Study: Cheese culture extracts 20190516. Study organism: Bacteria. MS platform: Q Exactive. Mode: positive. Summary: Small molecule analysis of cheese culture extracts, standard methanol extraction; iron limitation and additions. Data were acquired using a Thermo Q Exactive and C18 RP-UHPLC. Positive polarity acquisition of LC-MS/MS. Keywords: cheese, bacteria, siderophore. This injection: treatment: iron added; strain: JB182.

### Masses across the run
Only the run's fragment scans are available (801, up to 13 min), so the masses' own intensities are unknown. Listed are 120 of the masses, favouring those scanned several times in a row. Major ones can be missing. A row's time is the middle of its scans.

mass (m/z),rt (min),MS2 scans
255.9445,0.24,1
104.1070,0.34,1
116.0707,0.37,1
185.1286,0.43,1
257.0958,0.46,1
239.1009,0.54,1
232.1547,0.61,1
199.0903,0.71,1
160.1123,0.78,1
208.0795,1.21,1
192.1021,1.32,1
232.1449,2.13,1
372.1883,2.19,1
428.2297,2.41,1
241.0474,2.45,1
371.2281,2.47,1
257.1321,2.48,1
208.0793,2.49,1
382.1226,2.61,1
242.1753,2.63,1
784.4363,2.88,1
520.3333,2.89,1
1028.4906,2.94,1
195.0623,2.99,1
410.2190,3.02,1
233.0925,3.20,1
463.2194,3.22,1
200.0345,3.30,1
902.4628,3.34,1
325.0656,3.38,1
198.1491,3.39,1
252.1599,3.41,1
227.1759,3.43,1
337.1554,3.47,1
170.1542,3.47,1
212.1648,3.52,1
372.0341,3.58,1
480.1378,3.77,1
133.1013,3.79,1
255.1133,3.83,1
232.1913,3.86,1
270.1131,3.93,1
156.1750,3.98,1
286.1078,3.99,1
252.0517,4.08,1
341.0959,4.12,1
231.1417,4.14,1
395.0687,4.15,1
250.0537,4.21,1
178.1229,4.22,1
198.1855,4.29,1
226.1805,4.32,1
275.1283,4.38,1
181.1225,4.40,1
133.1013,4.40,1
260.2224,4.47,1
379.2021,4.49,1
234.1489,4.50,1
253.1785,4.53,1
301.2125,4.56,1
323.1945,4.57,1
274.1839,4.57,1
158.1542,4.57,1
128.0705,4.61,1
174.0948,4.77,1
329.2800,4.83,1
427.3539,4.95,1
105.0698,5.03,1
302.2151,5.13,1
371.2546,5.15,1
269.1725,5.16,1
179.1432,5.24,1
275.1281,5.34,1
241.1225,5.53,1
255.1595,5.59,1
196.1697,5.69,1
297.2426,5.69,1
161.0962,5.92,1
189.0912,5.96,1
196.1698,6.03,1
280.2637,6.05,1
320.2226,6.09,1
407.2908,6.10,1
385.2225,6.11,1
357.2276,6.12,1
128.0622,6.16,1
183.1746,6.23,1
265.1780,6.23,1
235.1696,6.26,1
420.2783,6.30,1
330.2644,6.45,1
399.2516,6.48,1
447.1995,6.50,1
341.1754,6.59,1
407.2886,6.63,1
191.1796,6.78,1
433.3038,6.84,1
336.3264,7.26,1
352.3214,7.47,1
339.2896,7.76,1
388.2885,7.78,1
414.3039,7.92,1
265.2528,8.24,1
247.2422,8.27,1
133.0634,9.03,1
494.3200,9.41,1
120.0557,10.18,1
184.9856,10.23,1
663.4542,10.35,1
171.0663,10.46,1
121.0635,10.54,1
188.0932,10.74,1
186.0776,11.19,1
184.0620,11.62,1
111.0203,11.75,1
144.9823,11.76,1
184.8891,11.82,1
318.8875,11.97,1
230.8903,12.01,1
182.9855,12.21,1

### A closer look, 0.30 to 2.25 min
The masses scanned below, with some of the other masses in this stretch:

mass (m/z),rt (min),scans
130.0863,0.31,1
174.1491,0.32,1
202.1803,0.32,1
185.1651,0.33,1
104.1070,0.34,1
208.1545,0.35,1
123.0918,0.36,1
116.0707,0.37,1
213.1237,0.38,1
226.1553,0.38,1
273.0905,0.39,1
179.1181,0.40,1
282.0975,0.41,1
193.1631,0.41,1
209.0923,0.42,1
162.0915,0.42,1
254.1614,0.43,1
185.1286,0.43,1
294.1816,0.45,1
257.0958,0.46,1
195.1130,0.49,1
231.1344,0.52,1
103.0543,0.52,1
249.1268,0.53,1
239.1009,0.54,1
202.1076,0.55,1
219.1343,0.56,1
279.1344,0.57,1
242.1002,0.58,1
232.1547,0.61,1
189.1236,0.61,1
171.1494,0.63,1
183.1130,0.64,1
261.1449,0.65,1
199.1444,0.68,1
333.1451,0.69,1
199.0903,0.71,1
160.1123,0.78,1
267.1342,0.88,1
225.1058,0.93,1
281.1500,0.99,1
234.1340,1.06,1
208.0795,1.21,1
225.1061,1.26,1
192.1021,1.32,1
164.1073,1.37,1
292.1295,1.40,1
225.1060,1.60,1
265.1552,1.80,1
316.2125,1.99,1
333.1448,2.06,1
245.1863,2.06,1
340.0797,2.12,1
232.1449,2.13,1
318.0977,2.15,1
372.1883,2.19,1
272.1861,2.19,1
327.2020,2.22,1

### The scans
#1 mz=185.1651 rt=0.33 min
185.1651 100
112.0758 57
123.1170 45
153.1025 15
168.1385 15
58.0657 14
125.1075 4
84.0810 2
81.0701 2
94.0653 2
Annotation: The ion is C10H21N2O+.
Peaks: m/z 58.0657 C3H8N+; m/z 81.0701 C6H9+; m/z 84.0810 C5H10N+; m/z 112.0758 C6H10NO+ loss of C4H11N; m/z 123.1170 C9H15+ loss of CH6N2O; m/z 125.1075 C7H13N2+ loss of C3H8O; m/z 168.1385 C10H18NO+ loss of NH3; m/z 185.1651 precursor

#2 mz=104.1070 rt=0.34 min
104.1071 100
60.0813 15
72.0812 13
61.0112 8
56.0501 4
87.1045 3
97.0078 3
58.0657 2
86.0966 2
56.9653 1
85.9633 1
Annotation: [M]+ of C5H14NO, probably Choline, C[N+](C)(C)CCO. Likely class: Organonitrogen compounds.
Peaks: m/z 56.0501 C3H6N+; m/z 58.0657 C3H8N+ dimethyliminium; m/z 60.0813 C3H10N+ protonated trimethylamine; m/z 72.0812 C4H10N+ loss of CH4O; m/z 86.0966 C5H12N+ loss of H2O; m/z 104.1071 precursor
Possible structures for C5H14NO [M]+ (probability): Choline, C[N+](C)(C)CCO (0.89); not listed (0.11)

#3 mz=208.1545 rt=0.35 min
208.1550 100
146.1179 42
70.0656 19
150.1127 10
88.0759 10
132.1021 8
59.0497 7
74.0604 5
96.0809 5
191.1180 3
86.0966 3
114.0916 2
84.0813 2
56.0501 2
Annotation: The ion is C9H22NO4+.
Peaks: m/z 56.0501 C3H6N+; m/z 59.0497 C3H7O+; m/z 70.0656 C4H8N+; m/z 74.0604 C3H8NO+; m/z 84.0813 C5H10N+; m/z 86.0966 C5H12N+; m/z 88.0759 C4H10NO+; m/z 96.0809 C6H10N+; m/z 114.0916 C6H12NO+; m/z 132.1021 C6H14NO2+ loss of C3H8O2; m/z 146.1179 C7H16NO2+ loss of C2H6O2; m/z 150.1127 C6H16NO3+ loss of C3H6O; m/z 208.1550 precursor
Possible structures for C9H22NO4 [M]+ (probability): tris(2-hydroxyethyl)-(2-hydroxypropyl)azanium, CC(O)C[N+](CCO)(CCO)CCO (0.19); not listed (0.81)

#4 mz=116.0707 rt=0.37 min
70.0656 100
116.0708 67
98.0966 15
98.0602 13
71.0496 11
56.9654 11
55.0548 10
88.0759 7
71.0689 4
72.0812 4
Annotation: The ion is C5H10NO2+. Possibly formed in the source.
Peaks: m/z 55.0548 C4H7+ loss of CH3NO2; m/z 70.0656 C4H8N+ loss of CH2O2; m/z 71.0496 C4H7O+ loss of CH3NO; m/z 72.0812 C4H10N+ loss of CO2; m/z 88.0759 C4H10NO+ loss of CO; m/z 98.0602 C5H8NO+ loss of H2O; m/z 116.0708 precursor

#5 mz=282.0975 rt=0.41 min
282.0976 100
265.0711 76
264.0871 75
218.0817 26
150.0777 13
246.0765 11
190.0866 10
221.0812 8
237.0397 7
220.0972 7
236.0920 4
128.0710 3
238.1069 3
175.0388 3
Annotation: The ion is C13H16NO6+.
Peaks: m/z 128.0710 C6H10NO2+; m/z 190.0866 C11H12NO2+ loss of C2H4O4; m/z 218.0817 C12H12NO3+ loss of CH2O2 + H2O; m/z 220.0972 C12H14NO3+ loss of CH2O3; m/z 221.0812 C12H13O4+ loss of CH3NO2; m/z 236.0920 C12H14NO4+ loss of CH2O2; m/z 237.0397 C11H9O6+ loss of C2H7N; m/z 238.1069 C12H16NO4+ loss of CO2; m/z 246.0765 C13H12NO4+ loss of 2 H2O; m/z 264.0871 C13H14NO5+ loss of H2O; m/z 265.0711 C13H13O6+ loss of NH3; m/z 282.0976 precursor

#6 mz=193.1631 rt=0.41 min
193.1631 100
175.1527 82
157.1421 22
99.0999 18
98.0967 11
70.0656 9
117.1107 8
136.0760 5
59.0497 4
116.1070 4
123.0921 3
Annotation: The ion is C9H22NO3+. The selected precursor is its M+1 isotope peak.

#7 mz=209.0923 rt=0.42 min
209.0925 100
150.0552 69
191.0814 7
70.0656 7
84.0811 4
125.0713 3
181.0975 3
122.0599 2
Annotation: C10H13N2O3+; most likely C10H12N2O3 as [M+H]+. No structure assigned.
Peaks: m/z 70.0656 C4H8N+; m/z 84.0811 C5H10N+; m/z 125.0713 C6H9N2O+ loss of C4H4O2; m/z 150.0552 C8H8NO2+ loss of C2H5NO; m/z 181.0975 C9H13N2O2+ loss of CO; m/z 191.0814 C10H11N2O2+ loss of H2O; m/z 209.0925 precursor

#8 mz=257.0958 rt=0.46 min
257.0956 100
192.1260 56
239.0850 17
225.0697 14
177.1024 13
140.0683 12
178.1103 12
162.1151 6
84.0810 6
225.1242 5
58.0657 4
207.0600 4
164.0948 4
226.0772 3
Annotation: Level 4: C11H16N2O3S | [M+H]+.
Peaks: m/z 58.0657 C3H8N+; m/z 84.0810 C5H10N+; m/z 162.1151 C10H14N2+•; m/z 177.1024 C10H13N2O+ loss of CH4O2S; m/z 178.1103 C10H14N2O+•; m/z 192.1260 C11H16N2O+•; m/z 225.0697 C10H13N2O2S+ loss of CH4O; m/z 225.1242 C11H17N2O3+ loss of S; m/z 239.0850 C11H15N2O2S+ loss of H2O; m/z 257.0956 precursor

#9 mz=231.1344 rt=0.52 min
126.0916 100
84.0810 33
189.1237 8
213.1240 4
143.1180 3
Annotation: [M+H]+ of C10H18N2O4, probably N,N'-Diacetyl-lysine, CC(=O)NCCCCC(NC(C)=O)C(=O)O. Likely class: Carboxylic acids and derivatives.
Peaks: m/z 84.0810 C5H10N+; m/z 126.0916 C7H12NO+; m/z 189.1237 C8H17N2O3+ loss of C2H2O
Possible structures for C10H18N2O4 [M+H]+ (probability): N,N'-Diacetyl-lysine, CC(=O)NCCCCC(NC(C)=O)C(=O)O (0.77); not listed (0.23)

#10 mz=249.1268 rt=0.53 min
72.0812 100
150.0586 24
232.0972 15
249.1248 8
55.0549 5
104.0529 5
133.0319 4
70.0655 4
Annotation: Level 2: C10H20N2O3S | [M+H]+ | CSCCC(NC(=O)C(N)C(C)C)C(=O)O. Compound class: Organic acids and derivatives / Carboxylic acids and derivatives.
Peaks: m/z 55.0549 C4H7+; m/z 70.0655 C4H8N+; m/z 72.0812 C4H10N+ valine immonium; m/z 104.0529 C4H10NS+; m/z 133.0319 C5H9O2S+; m/z 150.0586 C5H12NO2S+ loss of C5H9NO; m/z 249.1248 precursor

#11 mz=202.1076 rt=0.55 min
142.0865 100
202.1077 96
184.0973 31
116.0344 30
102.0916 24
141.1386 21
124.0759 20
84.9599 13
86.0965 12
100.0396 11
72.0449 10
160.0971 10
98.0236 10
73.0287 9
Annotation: The ion is C9H16NO4+.
Peaks: m/z 72.0449 C3H6NO+; m/z 73.0287 C3H5O2+; m/z 86.0965 C5H12N+; m/z 98.0236 C4H4NO2+; m/z 100.0396 C4H6NO2+; m/z 102.0916 C5H12NO+; m/z 116.0344 C4H6NO3+ loss of C5H10O; m/z 124.0759 C7H10NO+ loss of C2H6O3; m/z 142.0865 C7H12NO2+ loss of C2H4O2; m/z 160.0971 C7H14NO3+ loss of C2H2O; m/z 184.0973 C9H14NO3+ loss of H2O; m/z 202.1077 precursor

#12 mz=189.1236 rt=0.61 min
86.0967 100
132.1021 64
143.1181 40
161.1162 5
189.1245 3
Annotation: C8H17N2O3+; most likely C8H16N2O3 as [M+H]+. No structure assigned. Likely class: Carboxylic acids and derivatives.
Peaks: m/z 86.0967 C5H12N+; m/z 132.1021 C6H14NO2+ loss of C2H3NO; m/z 143.1181 C7H15N2O+ loss of CH2O2; m/z 189.1245 precursor
Possible structures for C8H16N2O3 [M+H]+ (probability): Gly-Ile, CCC(C)C(NC(=O)CN)C(=O)O (0.15); Gly-Leu, CC(C)CC(NC(=O)CN)C(=O)O (0.12); not listed (0.73)

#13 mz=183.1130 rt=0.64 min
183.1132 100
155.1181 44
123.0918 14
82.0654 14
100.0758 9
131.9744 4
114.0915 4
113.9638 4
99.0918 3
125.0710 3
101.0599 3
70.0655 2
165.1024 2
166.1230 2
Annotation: The ion is C9H15N2O2+.
Peaks: m/z 70.0655 C4H8N+; m/z 82.0654 C5H8N+; m/z 99.0918 C5H11N2+ loss of C4H4O2; m/z 100.0758 C5H10NO+ loss of C4H5NO; m/z 101.0599 C5H9O2+ loss of C4H6N2; m/z 114.0915 C6H12NO+ loss of C3H3NO; m/z 123.0918 C7H11N2+ loss of C2H4O2; m/z 125.0710 C6H9N2O+ loss of C3H6O; m/z 155.1181 C8H15N2O+ loss of CO; m/z 165.1024 C9H13N2O+ loss of H2O; m/z 183.1132 precursor

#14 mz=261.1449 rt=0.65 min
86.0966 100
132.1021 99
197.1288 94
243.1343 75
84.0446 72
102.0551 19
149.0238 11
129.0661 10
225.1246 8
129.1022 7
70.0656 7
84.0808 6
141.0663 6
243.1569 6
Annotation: C11H21N2O5+; most likely C11H20N2O5 as [M+H]+. No structure assigned. Likely class: Carboxylic acids and derivatives.
Peaks: m/z 70.0656 C4H8N+; m/z 84.0446 C4H6NO+; m/z 84.0808 C5H10N+; m/z 86.0966 C5H12N+; m/z 102.0551 C4H8NO2+; m/z 129.0661 C5H9N2O2+; m/z 129.1022 C6H13N2O+; m/z 132.1021 C6H14NO2+; m/z 141.0663 C6H9N2O2+; m/z 197.1288 C10H17N2O2+ loss of CH2O2 + H2O; m/z 225.1246 C11H17N2O3+ loss of 2 H2O; m/z 243.1343 C11H19N2O4+ loss of H2O
Possible structures for C11H20N2O5 [M+H]+ (probability): glutamylisoleucine, CCC(C)C(NC(=O)C(N)CCC(=O)O)C(=O)O (0.43); Glu-Leu, CC(C)CC(NC(=O)C(N)CCC(=O)O)C(=O)O (0.03); gamma-Glu-Ile, CCC(C)C(NC(=O)CCC(N)C(=O)O)C(=O)O (0.03); not listed (0.51)

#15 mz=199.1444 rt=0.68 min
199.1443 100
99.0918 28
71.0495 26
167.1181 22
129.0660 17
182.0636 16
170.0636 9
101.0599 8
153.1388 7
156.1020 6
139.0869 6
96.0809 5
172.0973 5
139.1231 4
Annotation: The ion is C10H19N2O2+.
Peaks: m/z 71.0495 C4H7O+; m/z 96.0809 C6H10N+; m/z 99.0918 C5H11N2+; m/z 101.0599 C5H9O2+ loss of C5H10N2; m/z 129.0660 C5H9N2O2+ loss of C5H10; m/z 139.0869 C7H11N2O+ loss of C3H8O; m/z 139.1231 C8H15N2+ loss of C2H4O2; m/z 153.1388 C9H17N2+ loss of CH2O2; m/z 156.1020 C8H14NO2+ loss of C2H5N; m/z 167.1181 C9H15N2O+ loss of CH4O; m/z 199.1443 precursor

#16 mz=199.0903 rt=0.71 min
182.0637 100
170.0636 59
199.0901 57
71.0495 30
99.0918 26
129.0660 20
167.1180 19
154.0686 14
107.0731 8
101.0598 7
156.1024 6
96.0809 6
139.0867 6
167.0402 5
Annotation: C9H15N2OS+; most likely C9H14N2OS as [M+H]+. No structure assigned.
Peaks: m/z 71.0495 C4H7O+; m/z 96.0809 C6H10N+; m/z 99.0918 C5H11N2+ loss of C4H4OS; m/z 139.0867 C7H11N2O+ loss of C2H4S; m/z 154.0686 C8H12NS+ loss of CH3NO; m/z 167.1180 C9H15N2O+ loss of S; m/z 170.0636 C8H12NOS+ loss of CH3N; m/z 182.0637 C9H12NOS+ loss of NH3; m/z 199.0901 precursor

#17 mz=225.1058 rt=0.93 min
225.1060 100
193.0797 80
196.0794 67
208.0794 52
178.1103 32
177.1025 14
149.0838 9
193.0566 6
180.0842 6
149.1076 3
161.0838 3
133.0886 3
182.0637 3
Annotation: C11H17N2OS+; most likely C11H16N2OS as [M+H]+. No structure assigned.
Peaks: m/z 149.0838 C9H11NO+•; m/z 149.1076 C9H13N2+ loss of C2H4OS; m/z 177.1025 C10H13N2O+ loss of CH4S; m/z 178.1103 C10H14N2O+•; m/z 180.0842 C10H14NS+ loss of CH3NO; m/z 193.0797 C10H13N2S+ loss of CH4O; m/z 196.0794 C10H14NOS+ loss of CH3N; m/z 208.0794 C11H14NOS+ loss of NH3; m/z 225.1060 precursor

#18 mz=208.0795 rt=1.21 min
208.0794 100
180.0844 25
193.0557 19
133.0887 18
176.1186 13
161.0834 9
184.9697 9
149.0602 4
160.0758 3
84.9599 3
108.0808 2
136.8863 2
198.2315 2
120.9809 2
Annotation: The ion is C11H14NOS+.
Peaks: m/z 108.0808 C7H10N+ loss of C4H4OS; m/z 160.0758 C10H10NO+ loss of CH4S; m/z 161.0834 C10H11NO+•; m/z 180.0844 C10H14NS+ loss of CO; m/z 193.0557 C10H11NOS+•; m/z 208.0794 precursor
Possible structures for C11H13NOS [M+H]+ (probability): 3,3-dimethyl-5-methylsulfanyl-1H-indol-2-one, CSc1ccc2c(c1)C(C)(C)C(=O)N2 (0.15); not listed (0.85)

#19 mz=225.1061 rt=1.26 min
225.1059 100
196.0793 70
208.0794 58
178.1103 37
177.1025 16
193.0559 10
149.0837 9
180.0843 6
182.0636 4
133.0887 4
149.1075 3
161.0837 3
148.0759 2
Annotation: C11H17N2OS+; most likely C11H16N2OS as [M+H]+. No structure assigned.
Peaks: m/z 149.0837 C9H11NO+•; m/z 149.1075 C9H13N2+ loss of C2H4OS; m/z 177.1025 C10H13N2O+ loss of CH4S; m/z 178.1103 C10H14N2O+•; m/z 180.0843 C10H14NS+ loss of CH3NO; m/z 182.0636 C9H12NOS+ loss of C2H5N; m/z 193.0559 C10H11NOS+•; m/z 196.0793 C10H14NOS+ loss of CH3N; m/z 208.0794 C11H14NOS+ loss of NH3; m/z 225.1059 precursor

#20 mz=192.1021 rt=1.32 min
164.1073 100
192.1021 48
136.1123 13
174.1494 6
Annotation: The ion is C11H14NO2+.
Peaks: m/z 136.1123 C9H14N+ loss of C2O2; m/z 164.1073 C10H14NO+ loss of CO; m/z 192.1021 precursor

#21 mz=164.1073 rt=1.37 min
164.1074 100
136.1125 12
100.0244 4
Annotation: The ion is C10H14NO+. Possibly formed in the source.
Peaks: m/z 136.1125 C9H14N+ loss of CO; m/z 164.1074 precursor

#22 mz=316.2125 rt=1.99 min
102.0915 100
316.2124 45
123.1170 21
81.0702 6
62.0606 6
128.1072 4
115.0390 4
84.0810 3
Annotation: C16H30NO5+; most likely C16H29NO5 as [M+H]+. No structure assigned. Likely class: Fatty Acyls.
Peaks: m/z 62.0606 C2H8NO+; m/z 81.0702 C6H9+; m/z 102.0915 C5H12NO+; m/z 123.1170 C9H15+; m/z 316.2124 precursor
Possible structures for C16H29NO5 [M+H]+ (probability): COC(=O)CCC(=O)OCCN1C(C)(C)CC(O)CC1(C)C (0.11); CC1(C)CC(OC(=O)CCCC(=O)O)CC(C)(C)N1CCO (in silico) (0.03); COC(=O)CCC(=O)OC1CC(C)(C)N(CCO)C(C)(C)C1 (in silico) (0.03); not listed (0.83)

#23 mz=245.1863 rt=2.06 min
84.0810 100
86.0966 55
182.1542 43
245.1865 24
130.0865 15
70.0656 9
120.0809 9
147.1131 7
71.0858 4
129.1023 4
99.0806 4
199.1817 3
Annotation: C12H25N2O3+; most likely C12H24N2O3 as [M+H]+. No structure assigned. Likely class: Carboxylic acids and derivatives.
Peaks: m/z 70.0656 C4H8N+; m/z 84.0810 C5H10N+; m/z 86.0966 C5H12N+; m/z 120.0809 C8H10N+; m/z 130.0865 C6H12NO2+; m/z 147.1131 C6H15N2O2+ loss of C6H10O; m/z 182.1542 C11H20NO+ loss of CH5NO2; m/z 245.1865 precursor
Possible structures for C12H24N2O3 [M+H]+ (probability): 6-amino-2-(hexanoylamino)hexanoic acid, CCCCCC(=O)NC(CCCCN)C(=O)O (0.15); 2-amino-6-(hexanoylamino)hexanoic acid, CCCCCC(=O)NCCCCC(N)C(=O)O (0.03); not listed (0.82)

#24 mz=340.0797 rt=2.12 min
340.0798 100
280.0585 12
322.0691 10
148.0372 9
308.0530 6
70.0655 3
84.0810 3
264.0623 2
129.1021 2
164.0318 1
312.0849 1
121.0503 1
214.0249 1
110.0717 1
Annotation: The ion is C16H15NNaO6+. This ion alone may not settle the call.
Peaks: m/z 70.0655 C4H8N+; m/z 84.0810 C5H10N+; m/z 121.0503 C4H9O4+; m/z 148.0372 C6H7NNaO2+; m/z 164.0318 C6H7NNaO3+; m/z 264.0623 C13H12O6+•; m/z 280.0585 C14H11NNaO4+ loss of C2H4O2; m/z 308.0530 C15H11NNaO5+ loss of CH4O; m/z 312.0849 C15H15NNaO5+ loss of CO; m/z 322.0691 C16H13NNaO5+ loss of H2O; m/z 340.0798 precursor

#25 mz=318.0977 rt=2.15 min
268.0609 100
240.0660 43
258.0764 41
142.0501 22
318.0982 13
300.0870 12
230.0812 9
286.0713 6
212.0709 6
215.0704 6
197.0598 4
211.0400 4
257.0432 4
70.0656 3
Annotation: C16H16NO6+; most likely C16H15NO6 as [M+H]+. No structure assigned.
Peaks: m/z 142.0501 C6H8NO3+; m/z 197.0598 C13H9O2+; m/z 212.0709 C13H10NO2+; m/z 215.0704 C13H11O3+; m/z 230.0812 C13H12NO3+ loss of C3H4O3; m/z 240.0660 C14H10NO3+ loss of C2H6O3; m/z 258.0764 C14H12NO4+ loss of C2H4O2; m/z 268.0609 C15H10NO4+; m/z 286.0713 C15H12NO5+ loss of CH4O; m/z 300.0870 C16H14NO5+ loss of H2O; m/z 318.0982 precursor
Possible structures for C16H15NO6 [M+H]+ (probability): C=CC=C1C=CC(=O)C(O)C12C(=O)N(OC)C1=C(O)C(=O)CC12 (0.21); not listed (0.79)

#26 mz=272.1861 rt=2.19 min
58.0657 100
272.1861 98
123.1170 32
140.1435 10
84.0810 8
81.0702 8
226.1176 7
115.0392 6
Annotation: C14H26NO4+; most likely C14H25NO4 as [M+H]+. No structure assigned. Likely class: Fatty Acyls.
Peaks: m/z 58.0657 C3H8N+; m/z 81.0702 C6H9+; m/z 84.0810 C5H10N+; m/z 115.0392 C5H7O3+; m/z 123.1170 C9H15+; m/z 140.1435 C9H18N+; m/z 272.1861 precursor
Possible structures for C14H25NO4 [M+H]+ (probability): COC(=O)CCC(=O)OC1CC(C)(C)NC(C)(C)C1 (0.25); CC1(C)CC(OC(=O)CCCC(=O)O)CC(C)(C)N1 (0.23); CC(CC(=O)OC1CC(C)(C)NC(C)(C)C1)C(=O)O (0.04); not listed (0.48)

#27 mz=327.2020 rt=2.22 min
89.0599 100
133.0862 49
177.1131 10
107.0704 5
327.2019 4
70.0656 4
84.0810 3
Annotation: C14H30O8, seen as [M+H]+; assigned to heptaethylene glycol, OCCOCCOCCOCCOCCOCCOCCO. Likely class: Organooxygen compounds.
Peaks: m/z 89.0599 C4H9O2+; m/z 107.0704 C4H11O3+; m/z 133.0862 C6H13O3+; m/z 177.1131 C8H17O4+; m/z 327.2019 precursor
Possible structures for C14H30O8 [M+H]+ (probability): heptaethylene glycol, OCCOCCOCCOCCOCCOCCOCCO (0.97); not listed (0.03)

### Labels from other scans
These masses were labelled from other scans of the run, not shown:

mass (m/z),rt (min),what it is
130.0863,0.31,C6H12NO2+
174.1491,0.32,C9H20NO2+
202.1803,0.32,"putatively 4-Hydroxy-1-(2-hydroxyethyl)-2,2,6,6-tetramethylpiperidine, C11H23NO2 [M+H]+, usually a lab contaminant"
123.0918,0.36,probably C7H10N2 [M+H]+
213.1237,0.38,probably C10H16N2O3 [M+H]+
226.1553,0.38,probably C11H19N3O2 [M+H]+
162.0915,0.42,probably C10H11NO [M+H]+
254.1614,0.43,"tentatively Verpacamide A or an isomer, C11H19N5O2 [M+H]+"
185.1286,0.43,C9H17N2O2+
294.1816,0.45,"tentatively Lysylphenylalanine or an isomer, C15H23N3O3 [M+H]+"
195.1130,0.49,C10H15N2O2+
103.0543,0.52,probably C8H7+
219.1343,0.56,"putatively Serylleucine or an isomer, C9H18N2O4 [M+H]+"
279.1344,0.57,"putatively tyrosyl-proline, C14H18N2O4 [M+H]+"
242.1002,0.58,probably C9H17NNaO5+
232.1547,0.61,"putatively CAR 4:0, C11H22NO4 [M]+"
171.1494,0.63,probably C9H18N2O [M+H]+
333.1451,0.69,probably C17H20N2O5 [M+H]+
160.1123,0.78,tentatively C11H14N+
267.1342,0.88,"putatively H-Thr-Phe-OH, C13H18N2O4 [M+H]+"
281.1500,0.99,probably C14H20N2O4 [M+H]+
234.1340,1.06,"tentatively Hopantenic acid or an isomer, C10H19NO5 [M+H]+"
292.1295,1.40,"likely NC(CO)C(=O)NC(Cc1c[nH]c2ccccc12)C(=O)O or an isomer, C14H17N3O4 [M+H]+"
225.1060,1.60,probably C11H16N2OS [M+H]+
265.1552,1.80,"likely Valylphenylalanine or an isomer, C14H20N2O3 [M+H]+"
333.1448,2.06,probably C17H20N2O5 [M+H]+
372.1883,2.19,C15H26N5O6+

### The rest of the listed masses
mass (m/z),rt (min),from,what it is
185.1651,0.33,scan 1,C10H21N2O+
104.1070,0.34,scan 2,"likely Choline, C5H14NO [M]+"
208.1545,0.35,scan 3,C9H22NO4+
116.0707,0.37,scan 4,C5H10NO2+
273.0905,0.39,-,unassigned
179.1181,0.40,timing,probably [M+NH4]+ of the molecule that gives 162.0915 (C10H11NO)
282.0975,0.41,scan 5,C13H16NO6+
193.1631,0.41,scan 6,perhaps an isotope peak of C9H22NO3+
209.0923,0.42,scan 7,probably C10H12N2O3 [M+H]+
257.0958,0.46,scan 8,probably C11H16N2O3S [M+H]+
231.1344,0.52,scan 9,"likely N,N'-Diacetyl-lysine, C10H18N2O4 [M+H]+"
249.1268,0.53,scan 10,"putatively CSCCC(NC(=O)C(N)C(C)C)C(=O)O, C10H20N2O3S [M+H]+"
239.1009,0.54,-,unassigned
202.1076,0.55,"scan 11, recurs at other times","C9H16NO4+ (perhaps background, or a peak's tail)"
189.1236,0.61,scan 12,probably C8H16N2O3 [M+H]+
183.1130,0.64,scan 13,C9H15N2O2+
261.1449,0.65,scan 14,probably C11H20N2O5 [M+H]+
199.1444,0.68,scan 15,C10H19N2O2+
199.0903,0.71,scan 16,probably C9H14N2OS [M+H]+
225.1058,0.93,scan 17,probably C11H16N2OS [M+H]+
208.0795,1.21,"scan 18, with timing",probably [M+H-NH3]+ of the molecule that gives 225.1061 (C11H16N2OS)
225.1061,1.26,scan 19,probably C11H16N2OS [M+H]+
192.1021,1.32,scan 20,C11H14NO2+
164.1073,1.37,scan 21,probably C10H14NO+
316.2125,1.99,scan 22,probably C16H29NO5 [M+H]+
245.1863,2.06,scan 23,probably C12H24N2O3 [M+H]+
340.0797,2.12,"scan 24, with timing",probably [M+Na]+ of the molecule that gives 318.0977 (C16H15NO6)
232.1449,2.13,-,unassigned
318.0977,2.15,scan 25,probably C16H15NO6 [M+H]+
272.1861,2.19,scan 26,probably C14H25NO4 [M+H]+
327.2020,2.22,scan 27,"heptaethylene glycol, C14H30O8 [M+H]+, usually a lab contaminant"

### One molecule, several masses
- At 0.42 min, 2 masses probably come from one molecule, C10H11NO: 162.0915 [M+H]+ and 179.1181 [M+NH4]+.
- At 1.26 min, 2 masses probably come from one molecule, C11H16N2OS: 225.1061 [M+H]+ and 208.0795 [M+H-NH3]+.
- At 2.15 min, 2 masses probably come from one molecule, C16H15NO6: 318.0977 [M+H]+ and 340.0797 [M+Na]+.